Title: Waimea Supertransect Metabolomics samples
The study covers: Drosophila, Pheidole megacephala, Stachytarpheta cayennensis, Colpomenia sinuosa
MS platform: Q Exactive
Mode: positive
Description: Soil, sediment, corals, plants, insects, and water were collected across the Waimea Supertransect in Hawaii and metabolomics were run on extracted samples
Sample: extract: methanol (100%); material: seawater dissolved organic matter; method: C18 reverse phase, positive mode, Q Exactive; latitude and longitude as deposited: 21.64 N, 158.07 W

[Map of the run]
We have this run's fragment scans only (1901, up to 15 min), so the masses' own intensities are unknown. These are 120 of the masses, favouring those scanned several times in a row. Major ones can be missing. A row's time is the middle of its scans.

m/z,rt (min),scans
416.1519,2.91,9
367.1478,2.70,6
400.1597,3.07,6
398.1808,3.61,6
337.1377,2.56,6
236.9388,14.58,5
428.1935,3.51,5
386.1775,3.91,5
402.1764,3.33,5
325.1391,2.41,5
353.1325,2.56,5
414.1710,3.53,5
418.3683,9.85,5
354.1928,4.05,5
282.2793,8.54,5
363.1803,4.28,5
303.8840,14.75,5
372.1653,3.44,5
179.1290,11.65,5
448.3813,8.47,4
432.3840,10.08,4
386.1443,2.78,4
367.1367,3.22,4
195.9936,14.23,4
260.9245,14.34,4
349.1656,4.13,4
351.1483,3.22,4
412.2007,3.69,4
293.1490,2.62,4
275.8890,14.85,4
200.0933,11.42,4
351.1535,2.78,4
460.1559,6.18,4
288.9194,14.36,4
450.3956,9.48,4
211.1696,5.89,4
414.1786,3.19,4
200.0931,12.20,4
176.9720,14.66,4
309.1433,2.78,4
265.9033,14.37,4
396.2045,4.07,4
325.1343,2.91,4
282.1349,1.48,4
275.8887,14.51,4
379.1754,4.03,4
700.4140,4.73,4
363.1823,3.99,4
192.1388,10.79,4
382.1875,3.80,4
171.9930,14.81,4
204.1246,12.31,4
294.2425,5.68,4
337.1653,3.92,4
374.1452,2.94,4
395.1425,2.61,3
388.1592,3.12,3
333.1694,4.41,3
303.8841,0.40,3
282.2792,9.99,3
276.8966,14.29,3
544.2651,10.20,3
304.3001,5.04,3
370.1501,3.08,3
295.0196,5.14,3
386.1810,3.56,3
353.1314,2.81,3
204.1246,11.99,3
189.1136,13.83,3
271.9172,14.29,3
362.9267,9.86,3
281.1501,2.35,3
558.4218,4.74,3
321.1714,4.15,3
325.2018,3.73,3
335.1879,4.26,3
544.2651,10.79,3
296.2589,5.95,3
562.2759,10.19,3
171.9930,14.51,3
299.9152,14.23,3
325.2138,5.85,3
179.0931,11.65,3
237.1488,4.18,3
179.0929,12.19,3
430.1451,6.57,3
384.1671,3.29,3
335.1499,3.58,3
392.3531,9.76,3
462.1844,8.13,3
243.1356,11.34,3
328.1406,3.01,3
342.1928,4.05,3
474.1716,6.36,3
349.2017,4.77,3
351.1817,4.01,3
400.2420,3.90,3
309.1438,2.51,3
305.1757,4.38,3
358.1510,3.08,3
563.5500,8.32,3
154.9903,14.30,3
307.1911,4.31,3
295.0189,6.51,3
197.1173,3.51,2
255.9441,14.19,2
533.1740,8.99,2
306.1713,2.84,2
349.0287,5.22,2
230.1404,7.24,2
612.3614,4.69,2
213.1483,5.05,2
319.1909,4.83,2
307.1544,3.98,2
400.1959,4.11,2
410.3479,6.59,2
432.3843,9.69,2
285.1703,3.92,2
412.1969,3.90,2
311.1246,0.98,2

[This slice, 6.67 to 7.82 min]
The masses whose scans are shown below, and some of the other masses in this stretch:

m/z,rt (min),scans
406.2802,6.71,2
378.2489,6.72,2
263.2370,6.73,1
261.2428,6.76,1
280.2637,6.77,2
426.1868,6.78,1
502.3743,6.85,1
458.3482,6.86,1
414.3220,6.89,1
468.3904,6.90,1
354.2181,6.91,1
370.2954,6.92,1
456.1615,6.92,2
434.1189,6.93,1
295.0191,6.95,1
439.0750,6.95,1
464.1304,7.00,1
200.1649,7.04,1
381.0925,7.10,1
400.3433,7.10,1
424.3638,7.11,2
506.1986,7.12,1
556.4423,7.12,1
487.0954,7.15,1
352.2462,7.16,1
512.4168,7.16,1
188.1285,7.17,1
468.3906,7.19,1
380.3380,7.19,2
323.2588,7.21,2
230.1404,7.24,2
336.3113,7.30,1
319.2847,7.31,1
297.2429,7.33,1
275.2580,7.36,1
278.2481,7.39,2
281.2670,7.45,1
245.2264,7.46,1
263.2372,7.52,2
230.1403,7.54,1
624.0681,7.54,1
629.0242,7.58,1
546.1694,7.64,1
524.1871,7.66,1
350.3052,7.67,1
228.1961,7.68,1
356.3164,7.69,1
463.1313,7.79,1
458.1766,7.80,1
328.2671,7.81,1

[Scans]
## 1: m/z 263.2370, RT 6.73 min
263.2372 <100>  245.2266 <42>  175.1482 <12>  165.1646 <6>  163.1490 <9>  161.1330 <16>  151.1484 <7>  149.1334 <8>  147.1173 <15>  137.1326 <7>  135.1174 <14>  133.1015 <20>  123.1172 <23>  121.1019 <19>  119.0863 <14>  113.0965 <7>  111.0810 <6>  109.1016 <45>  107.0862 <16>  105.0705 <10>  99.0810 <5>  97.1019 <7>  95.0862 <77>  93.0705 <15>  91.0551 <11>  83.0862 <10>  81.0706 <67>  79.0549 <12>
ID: Ion formula C18H31O+; adduct and structure open. Estimated probability 1.00. Likely class: Fatty Acyls.
Peak assignments:
  79.0549 C6H7+
  81.0706 C6H9+
  83.0862 C6H11+
  91.0551 C7H7+
  93.0705 C7H9+
  95.0862 C7H11+
  97.1019 C7H13+
  99.0810 C6H11O+
  105.0705 C8H9+
  107.0862 C8H11+
  109.1016 C8H13+
  111.0810 C7H11O+
  113.0965 C7H13O+
  119.0863 C9H11+
  121.1019 C9H13+
  123.1172 C9H15+
  133.1015 C10H13+
  135.1174 C10H15+
  137.1326 C10H17+
  147.1173 C11H15+
  149.1334 C11H17+
  151.1484 C11H19+
  161.1330 C12H17+
  163.1490 C12H19+
  165.1646 C12H21+ (loss of C6H10O)
  175.1482 C13H19+ (loss of C5H12O)
  245.2266 C18H29+ (loss of H2O)
  263.2372 precursor

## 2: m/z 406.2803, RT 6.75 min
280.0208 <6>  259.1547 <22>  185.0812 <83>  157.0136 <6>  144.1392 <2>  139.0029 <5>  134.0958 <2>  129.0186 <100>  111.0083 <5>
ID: Likely formula C20H36O7 ([M+NH4]+, ion C20H40NO7+). Estimated probability 0.99. Likely class: Carboxylic acids and derivatives.
Possible structures for C20H36O7 [M+NH4]+ (probability):
  CCCCCCOC(=O)C(O)(CC(=O)OCCCC)CC(=O)OCCCC: 28%
  CCCCCCOC(=O)CC(O)(CC(=O)OCCCC)C(=O)OCCCC (in silico): 15%
  tributyl 2-ethoxypropane-1,2,3-tricarboxylate, CCCCOC(=O)CC(CC(=O)OCCCC)(OCC)C(=O)OCCCC: 4%
  other: 53%
Peak assignments:
  111.0083 C5H3O3+
  129.0186 C5H5O4+
  157.0136 C6H5O5+
  185.0812 C9H13O4+
  259.1547 C13H23O5+

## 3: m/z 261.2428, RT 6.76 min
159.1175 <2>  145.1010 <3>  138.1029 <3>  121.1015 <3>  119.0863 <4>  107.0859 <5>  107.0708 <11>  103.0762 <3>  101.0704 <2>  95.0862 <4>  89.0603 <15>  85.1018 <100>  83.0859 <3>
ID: Likely formula C15H32O3 ([M+H]+, ion C15H33O3+). Estimated probability 0.83.
Possible structures for C15H32O3 [M+H]+ (probability):
  CCCCCCCCCCOCCOCC(C)O (in silico): 12%
  other: 88%
Peak assignments:
  85.1018 C6H13+
  107.0708 C4H11O3+
  107.0859 C8H11+

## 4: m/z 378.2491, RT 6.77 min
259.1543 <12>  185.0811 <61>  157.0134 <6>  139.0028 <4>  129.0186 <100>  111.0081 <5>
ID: Neutral formula C18H32O7 ([M+NH4]+); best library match Tributyl citrate, SMILES CCCCOC(=O)CC(O)(CC(=O)OCCCC)C(=O)OCCCC. Belongs to Carboxylic acids and derivatives.
Peak assignments:
  111.0081 C5H3O3+
  129.0186 C5H5O4+
  157.0134 C6H5O5+
  185.0811 C9H13O4+
  259.1543 C13H23O5+

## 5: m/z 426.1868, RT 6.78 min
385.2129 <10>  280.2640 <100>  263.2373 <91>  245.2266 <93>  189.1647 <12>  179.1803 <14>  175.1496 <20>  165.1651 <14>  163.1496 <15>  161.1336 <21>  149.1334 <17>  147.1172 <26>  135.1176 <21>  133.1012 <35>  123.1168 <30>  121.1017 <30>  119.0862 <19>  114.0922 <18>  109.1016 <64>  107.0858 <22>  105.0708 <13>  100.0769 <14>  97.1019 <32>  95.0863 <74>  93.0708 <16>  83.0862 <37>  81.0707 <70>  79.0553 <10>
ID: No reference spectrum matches. No formula scored well. Low-mass fragments fit 165.1651 C12H21+, 161.1336 C12H17+, 149.1334 C11H17+, 147.1172 C11H15+, 135.1176 C10H15+, 133.1012 C10H13+, 123.1168 C9H15+, 121.1017 C9H13+, 119.0862 C9H11+, 114.0922 C6H12NO+, 109.1016 C8H13+, 107.0858 C8H11+, 105.0708 C8H9+, 97.1019 C7H13+, 95.0863 C7H11+, 93.0708 C7H9+, 83.0862 C6H11+, 81.0707 C6H9+, 79.0553 C6H7+.

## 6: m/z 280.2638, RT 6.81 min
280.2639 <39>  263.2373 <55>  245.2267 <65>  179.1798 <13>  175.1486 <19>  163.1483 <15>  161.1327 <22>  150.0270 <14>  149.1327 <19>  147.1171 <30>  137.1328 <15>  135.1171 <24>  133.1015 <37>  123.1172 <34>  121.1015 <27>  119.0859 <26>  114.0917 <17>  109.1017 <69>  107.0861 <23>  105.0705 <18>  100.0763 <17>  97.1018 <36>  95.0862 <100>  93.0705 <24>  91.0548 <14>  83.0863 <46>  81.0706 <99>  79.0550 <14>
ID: Ion formula C18H34NO+; adduct and structure open. Estimated probability 0.99. Likely class: Fatty Acyls.
Peak assignments:
  79.0550 C6H7+
  81.0706 C6H9+
  83.0863 C6H11+
  91.0548 C7H7+
  93.0705 C7H9+
  95.0862 C7H11+
  97.1018 C7H13+
  100.0763 C5H10NO+
  105.0705 C8H9+
  107.0861 C8H11+
  109.1017 C8H13+
  114.0917 C6H12NO+
  119.0859 C9H11+
  121.1015 C9H13+
  123.1172 C9H15+
  133.1015 C10H13+
  135.1171 C10H15+
  137.1328 C10H17+
  147.1171 C11H15+
  149.1327 C11H17+
  163.1483 C12H19+
  179.1798 C13H23+
  245.2267 C18H29+ (loss of H2O + NH3)
  263.2373 C18H31O+ (loss of NH3)
  280.2639 precursor

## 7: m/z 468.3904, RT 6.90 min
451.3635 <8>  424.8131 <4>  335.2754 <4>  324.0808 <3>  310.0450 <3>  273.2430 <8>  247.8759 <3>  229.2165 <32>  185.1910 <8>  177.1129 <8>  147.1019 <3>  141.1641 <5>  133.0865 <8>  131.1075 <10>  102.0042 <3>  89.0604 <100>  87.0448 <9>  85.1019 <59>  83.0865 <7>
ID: Likely formula C24H50O7 ([M+NH4]+, ion C24H54NO7+). Estimated probability 0.98. Likely class: Organooxygen compounds.
Peak assignments:
  83.0865 C6H11+
  85.1019 C6H13+
  87.0448 C4H7O2+
  131.1075 C7H15O2+
  141.1641 C10H21+
  185.1910 C12H25O+
  229.2165 C14H29O2+
  451.3635 C24H51O7+ (loss of NH3)

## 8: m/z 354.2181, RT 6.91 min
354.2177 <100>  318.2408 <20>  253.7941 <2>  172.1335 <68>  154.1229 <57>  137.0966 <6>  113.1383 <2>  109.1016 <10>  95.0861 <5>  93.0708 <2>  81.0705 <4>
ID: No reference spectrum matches. Ranked ion formulas (unconfirmed): C21H28N3O2+, score 0.87. Top candidate: [M+H]+ of C21H27N3O2. Under C21H28N3O2+: fragments: 172.1335 C9H18NO2+, 154.1229 C9H16NO+, 137.0966 C9H13O+, 109.1016 C8H13+, 95.0861 C7H11+, 81.0705 C6H9+.

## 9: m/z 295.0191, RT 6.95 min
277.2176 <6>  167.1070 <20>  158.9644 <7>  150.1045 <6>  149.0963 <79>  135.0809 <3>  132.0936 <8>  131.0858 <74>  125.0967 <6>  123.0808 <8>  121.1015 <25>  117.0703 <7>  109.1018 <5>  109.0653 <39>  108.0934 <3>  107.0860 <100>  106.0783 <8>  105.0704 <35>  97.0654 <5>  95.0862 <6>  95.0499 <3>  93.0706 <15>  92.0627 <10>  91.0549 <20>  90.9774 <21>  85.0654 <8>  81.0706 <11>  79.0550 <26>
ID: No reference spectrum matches. No formula scored well. Low-mass fragments fit 93.0706 C7H9+, 91.0549 C7H7+, 85.0654 C5H9O+, 81.0706 C6H9+, 79.0550 C6H7+. Possible markers: 91.0549 (benzyl or tropylium).

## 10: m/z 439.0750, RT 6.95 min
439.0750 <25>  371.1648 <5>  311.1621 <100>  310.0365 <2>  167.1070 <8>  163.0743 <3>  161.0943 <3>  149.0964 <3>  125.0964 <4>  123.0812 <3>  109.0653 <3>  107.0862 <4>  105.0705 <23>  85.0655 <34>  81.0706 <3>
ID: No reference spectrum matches. No formula scored well. Low-mass fragments fit 105.0705 C8H9+, 85.0655 C5H9O+.

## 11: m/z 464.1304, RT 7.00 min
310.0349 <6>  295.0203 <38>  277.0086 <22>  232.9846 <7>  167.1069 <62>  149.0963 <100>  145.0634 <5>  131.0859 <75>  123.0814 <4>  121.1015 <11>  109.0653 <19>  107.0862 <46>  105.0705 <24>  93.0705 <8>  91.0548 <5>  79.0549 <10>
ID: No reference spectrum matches. Ranked ion formulas (unconfirmed): C20H22N3O10+, score 0.73. Top candidate: [M+H]+ of C20H21N3O10. Under C20H22N3O10+: fragment formulas: 295.0203 C11H7N2O8+, 167.1069 C10H15O2+, 149.0963 C10H13O+, 131.0859 C10H11+, 123.0814 C8H11O+, 121.1015 C9H13+, 109.0653 C7H9O+, 107.0862 C8H11+, 105.0705 C8H9+, 93.0705 C7H9+, 91.0548 C7H7+, 79.0549 C6H7+.

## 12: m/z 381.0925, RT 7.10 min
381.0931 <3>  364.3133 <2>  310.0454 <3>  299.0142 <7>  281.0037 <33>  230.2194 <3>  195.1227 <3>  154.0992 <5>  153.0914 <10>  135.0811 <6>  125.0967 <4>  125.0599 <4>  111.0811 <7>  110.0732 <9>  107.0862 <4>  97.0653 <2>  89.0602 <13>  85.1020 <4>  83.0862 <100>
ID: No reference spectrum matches. Ranked ion formulas (unconfirmed): C18H22O5PS+, score 0.31. Low-mass fragments fit 135.0811 C9H11O+, 111.0811 C7H11O+, 89.0602 C4H9O2+, 83.0862 C6H11+.

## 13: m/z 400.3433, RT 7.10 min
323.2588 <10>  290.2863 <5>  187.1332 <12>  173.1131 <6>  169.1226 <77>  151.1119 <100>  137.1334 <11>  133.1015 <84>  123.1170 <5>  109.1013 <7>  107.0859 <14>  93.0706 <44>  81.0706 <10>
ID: Likely formula C23H42O4 ([M+NH4]+, ion C23H46NO4+). Estimated probability 0.77.
Peak assignments:
  81.0706 C6H9+
  93.0706 C7H9+
  107.0859 C8H11+
  109.1013 C8H13+
  123.1170 C9H15+
  133.1015 C10H13+
  137.1334 C10H17+
  151.1119 C10H15O+
  169.1226 C10H17O2+
  187.1332 C10H19O3+
  290.2863 C20H36N+
  323.2588 C20H35O3+

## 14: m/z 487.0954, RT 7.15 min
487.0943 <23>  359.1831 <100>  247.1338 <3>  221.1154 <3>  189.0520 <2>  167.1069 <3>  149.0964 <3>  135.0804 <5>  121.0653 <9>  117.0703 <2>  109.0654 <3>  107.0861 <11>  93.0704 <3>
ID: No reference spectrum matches. No formula scored well. Low-mass fragments fit 121.0653 C8H9O+, 107.0861 C8H11+.

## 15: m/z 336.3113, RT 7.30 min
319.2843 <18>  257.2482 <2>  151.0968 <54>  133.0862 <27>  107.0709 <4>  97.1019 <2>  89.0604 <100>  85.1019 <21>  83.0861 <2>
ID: Likely Triethylene Glycol Monododecyl Ether, CCCCCCCCCCCCOCCOCCOCCO or a close isomer (C18H38O4, [M+NH4]+). Estimated probability 0.72. Likely class: Organooxygen compounds.
Peak assignments:
  85.1019 C6H13+
  107.0709 C4H11O3+
  151.0968 C6H15O4+
  319.2843 C18H39O4+ (loss of NH3)

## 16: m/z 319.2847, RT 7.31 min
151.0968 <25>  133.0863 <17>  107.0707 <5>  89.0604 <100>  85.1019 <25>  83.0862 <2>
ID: Elutes with scan 15, and together they fit one molecule, C18H38O4, as [M+NH4]+ there and [M+H]+ here. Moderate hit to Triethylene Glycol Monododecyl Ether, CCCCCCCCCCCCOCCOCCOCCO; C18H38O4 as [M+H]+. The formula is firmer than the structure. Chain isomers are possible.
Peak assignments:
  85.1019 C6H13+
  107.0707 C4H11O3+
  151.0968 C6H15O4+

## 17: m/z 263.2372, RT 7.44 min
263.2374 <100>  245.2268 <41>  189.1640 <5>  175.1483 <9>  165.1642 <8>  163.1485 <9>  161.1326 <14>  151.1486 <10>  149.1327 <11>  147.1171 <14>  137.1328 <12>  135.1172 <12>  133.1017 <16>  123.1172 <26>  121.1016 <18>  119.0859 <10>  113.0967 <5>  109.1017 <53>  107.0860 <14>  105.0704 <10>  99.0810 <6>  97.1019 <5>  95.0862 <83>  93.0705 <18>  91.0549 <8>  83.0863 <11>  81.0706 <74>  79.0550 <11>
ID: A weak lead: FA 18:2, C18H32O2, [M+H-H2O]+. Estimated probability 0.68.
Peak assignments:
  79.0550 C6H7+
  81.0706 C6H9+
  83.0863 C6H11+
  91.0549 C7H7+
  93.0705 C7H9+
  95.0862 C7H11+
  97.1019 C7H13+
  99.0810 C6H11O+
  105.0704 C8H9+
  107.0860 C8H11+
  109.1017 C8H13+
  113.0967 C7H13O+
  119.0859 C9H11+
  121.1016 C9H13+
  123.1172 C9H15+
  133.1017 C10H13+
  135.1172 C10H15+
  137.1328 C10H17+
  147.1171 C11H15+
  149.1327 C11H17+
  151.1486 C11H19+
  161.1326 C12H17+
  163.1485 C12H19+
  165.1642 C12H21+ (loss of C6H10O)
  175.1483 C13H19+ (loss of C5H12O)
  189.1640 C14H21+ (loss of C4H10O)
  245.2268 C18H29+ (loss of H2O)
  263.2374 precursor

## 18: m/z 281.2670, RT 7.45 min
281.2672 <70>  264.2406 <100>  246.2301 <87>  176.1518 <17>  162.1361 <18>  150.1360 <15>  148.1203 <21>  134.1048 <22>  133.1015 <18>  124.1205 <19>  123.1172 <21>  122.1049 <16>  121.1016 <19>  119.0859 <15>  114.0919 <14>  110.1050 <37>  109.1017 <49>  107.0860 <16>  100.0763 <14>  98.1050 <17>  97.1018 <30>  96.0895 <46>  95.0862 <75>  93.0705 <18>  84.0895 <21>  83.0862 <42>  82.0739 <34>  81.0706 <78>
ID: Ion formula C18H34NO+; adduct and structure open. The selected precursor is its M+1 isotope peak.

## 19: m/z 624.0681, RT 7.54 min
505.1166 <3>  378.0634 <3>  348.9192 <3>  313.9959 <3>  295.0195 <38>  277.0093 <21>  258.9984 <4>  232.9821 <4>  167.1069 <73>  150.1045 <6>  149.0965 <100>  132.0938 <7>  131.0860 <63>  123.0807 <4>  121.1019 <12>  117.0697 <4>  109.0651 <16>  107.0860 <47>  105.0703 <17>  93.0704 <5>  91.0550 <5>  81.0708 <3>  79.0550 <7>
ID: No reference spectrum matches. No formula scored well. Low-mass fragments fit 131.0860 C10H11+, 121.1019 C9H13+, 109.0651 C7H9O+, 107.0860 C8H11+, 105.0703 C8H9+, 93.0704 C7H9+, 79.0550 C6H7+.

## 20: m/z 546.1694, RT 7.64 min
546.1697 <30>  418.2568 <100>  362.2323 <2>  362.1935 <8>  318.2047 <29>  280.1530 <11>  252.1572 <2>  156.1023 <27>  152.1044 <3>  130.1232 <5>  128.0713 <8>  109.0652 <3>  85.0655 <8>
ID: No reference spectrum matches. No formula scored well. Low-mass fragments fit 128.0713 C6H10NO2+, 85.0655 C5H9O+.

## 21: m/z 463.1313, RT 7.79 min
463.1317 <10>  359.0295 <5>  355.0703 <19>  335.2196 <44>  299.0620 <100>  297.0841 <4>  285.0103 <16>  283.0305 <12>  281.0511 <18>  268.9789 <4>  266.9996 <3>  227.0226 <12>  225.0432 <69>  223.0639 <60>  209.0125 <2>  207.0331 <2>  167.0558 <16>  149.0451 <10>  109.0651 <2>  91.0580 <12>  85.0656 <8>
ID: [M+H-2H2O]+ of C23H25F3N2O5S; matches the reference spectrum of CC1CN(c2ccc(OC(F)(F)F)cc2)CC(C)N1S(=O)(=O)c1cccc2c1CC(C(=O)O)C2.
Peak assignments:
  91.0580 C4H11S+
  281.0511 C16H11NO2S+•
  283.0305 C15H9NO3S+•
  299.0620 C16H13NO3S+•
  355.0703 C19H10F3N2O2+
  359.0295 C17H9F2N2O3S+
  463.1317 precursor

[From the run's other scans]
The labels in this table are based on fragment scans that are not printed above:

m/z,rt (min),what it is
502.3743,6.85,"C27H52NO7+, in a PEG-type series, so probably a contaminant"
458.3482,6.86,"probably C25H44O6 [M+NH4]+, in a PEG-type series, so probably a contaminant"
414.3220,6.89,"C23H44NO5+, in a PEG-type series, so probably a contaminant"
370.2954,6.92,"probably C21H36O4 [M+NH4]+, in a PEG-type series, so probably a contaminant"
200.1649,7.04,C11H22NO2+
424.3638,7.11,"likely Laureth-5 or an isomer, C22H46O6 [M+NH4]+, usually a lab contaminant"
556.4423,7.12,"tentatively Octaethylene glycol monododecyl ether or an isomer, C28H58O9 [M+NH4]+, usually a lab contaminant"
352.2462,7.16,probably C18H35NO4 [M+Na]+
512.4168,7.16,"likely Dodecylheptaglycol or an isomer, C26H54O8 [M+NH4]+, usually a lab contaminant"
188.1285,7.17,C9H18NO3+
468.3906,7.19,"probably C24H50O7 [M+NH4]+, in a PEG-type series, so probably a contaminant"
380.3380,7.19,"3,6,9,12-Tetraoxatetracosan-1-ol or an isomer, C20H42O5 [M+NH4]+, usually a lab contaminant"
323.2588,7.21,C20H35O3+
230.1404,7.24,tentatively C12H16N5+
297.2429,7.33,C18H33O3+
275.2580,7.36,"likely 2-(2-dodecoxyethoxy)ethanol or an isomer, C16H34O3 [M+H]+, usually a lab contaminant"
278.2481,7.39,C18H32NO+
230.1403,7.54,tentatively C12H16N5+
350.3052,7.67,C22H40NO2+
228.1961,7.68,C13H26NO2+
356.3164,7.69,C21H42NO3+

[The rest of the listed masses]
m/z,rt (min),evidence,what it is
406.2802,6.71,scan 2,probably C20H36O7 [M+NH4]+
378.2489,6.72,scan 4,"putatively Tributyl citrate, C18H32O7 [M+NH4]+, usually a lab contaminant"
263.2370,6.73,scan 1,C18H31O+
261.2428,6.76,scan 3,probably C15H32O3 [M+H]+
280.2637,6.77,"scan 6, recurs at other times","C18H34NO+ (perhaps background, or a peak's tail)"
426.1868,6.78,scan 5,not assigned
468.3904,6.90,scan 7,"probably C24H50O7 [M+NH4]+, in a PEG-type series, so probably a contaminant"
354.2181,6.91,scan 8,not assigned
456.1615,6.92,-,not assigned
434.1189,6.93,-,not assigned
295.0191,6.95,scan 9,not assigned
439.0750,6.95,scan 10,not assigned
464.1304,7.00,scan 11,not assigned
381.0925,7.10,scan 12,not assigned
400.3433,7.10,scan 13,probably C23H42O4 [M+NH4]+
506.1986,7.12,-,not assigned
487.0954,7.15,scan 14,not assigned
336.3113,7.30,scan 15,"likely Triethylene Glycol Monododecyl Ether or an isomer, C18H38O4 [M+NH4]+, usually a lab contaminant"
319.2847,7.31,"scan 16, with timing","probably [M+H]+ of the molecule that gives 336.3113 (likely Triethylene Glycol Monododecyl Ether or an isomer), usually a lab contaminant"
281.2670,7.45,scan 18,perhaps an isotope peak of C18H34NO+
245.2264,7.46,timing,probably [M+H-2H2O]+ of the molecule that gives 263.2372 (tentatively FA 18:2)
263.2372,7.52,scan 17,"tentatively FA 18:2, C18H32O2 [M+H-H2O]+"
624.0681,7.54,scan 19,not assigned
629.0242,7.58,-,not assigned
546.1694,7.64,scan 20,not assigned
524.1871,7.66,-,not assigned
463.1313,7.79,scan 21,"putatively CC1CN(c2ccc(OC(F)(F)F)cc2)CC(C)N1S(=O)(=O)c1cccc2c1CC(C(=O)O)C2, C23H25F3N2O5S [M+H-2H2O]+"
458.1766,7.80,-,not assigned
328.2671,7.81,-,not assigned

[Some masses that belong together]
- At 7.30 min, 2 masses probably come from one molecule, likely Triethylene Glycol Monododecyl Ether or an isomer (C18H38O4), usually a lab contaminant: 336.3113 [M+NH4]+ and 319.2847 [M+H]+.
- At 7.52 min, 2 masses probably come from one molecule, tentatively FA 18:2 (C18H32O2): 263.2372 [M+H-H2O]+ and 245.2264 [M+H-2H2O]+.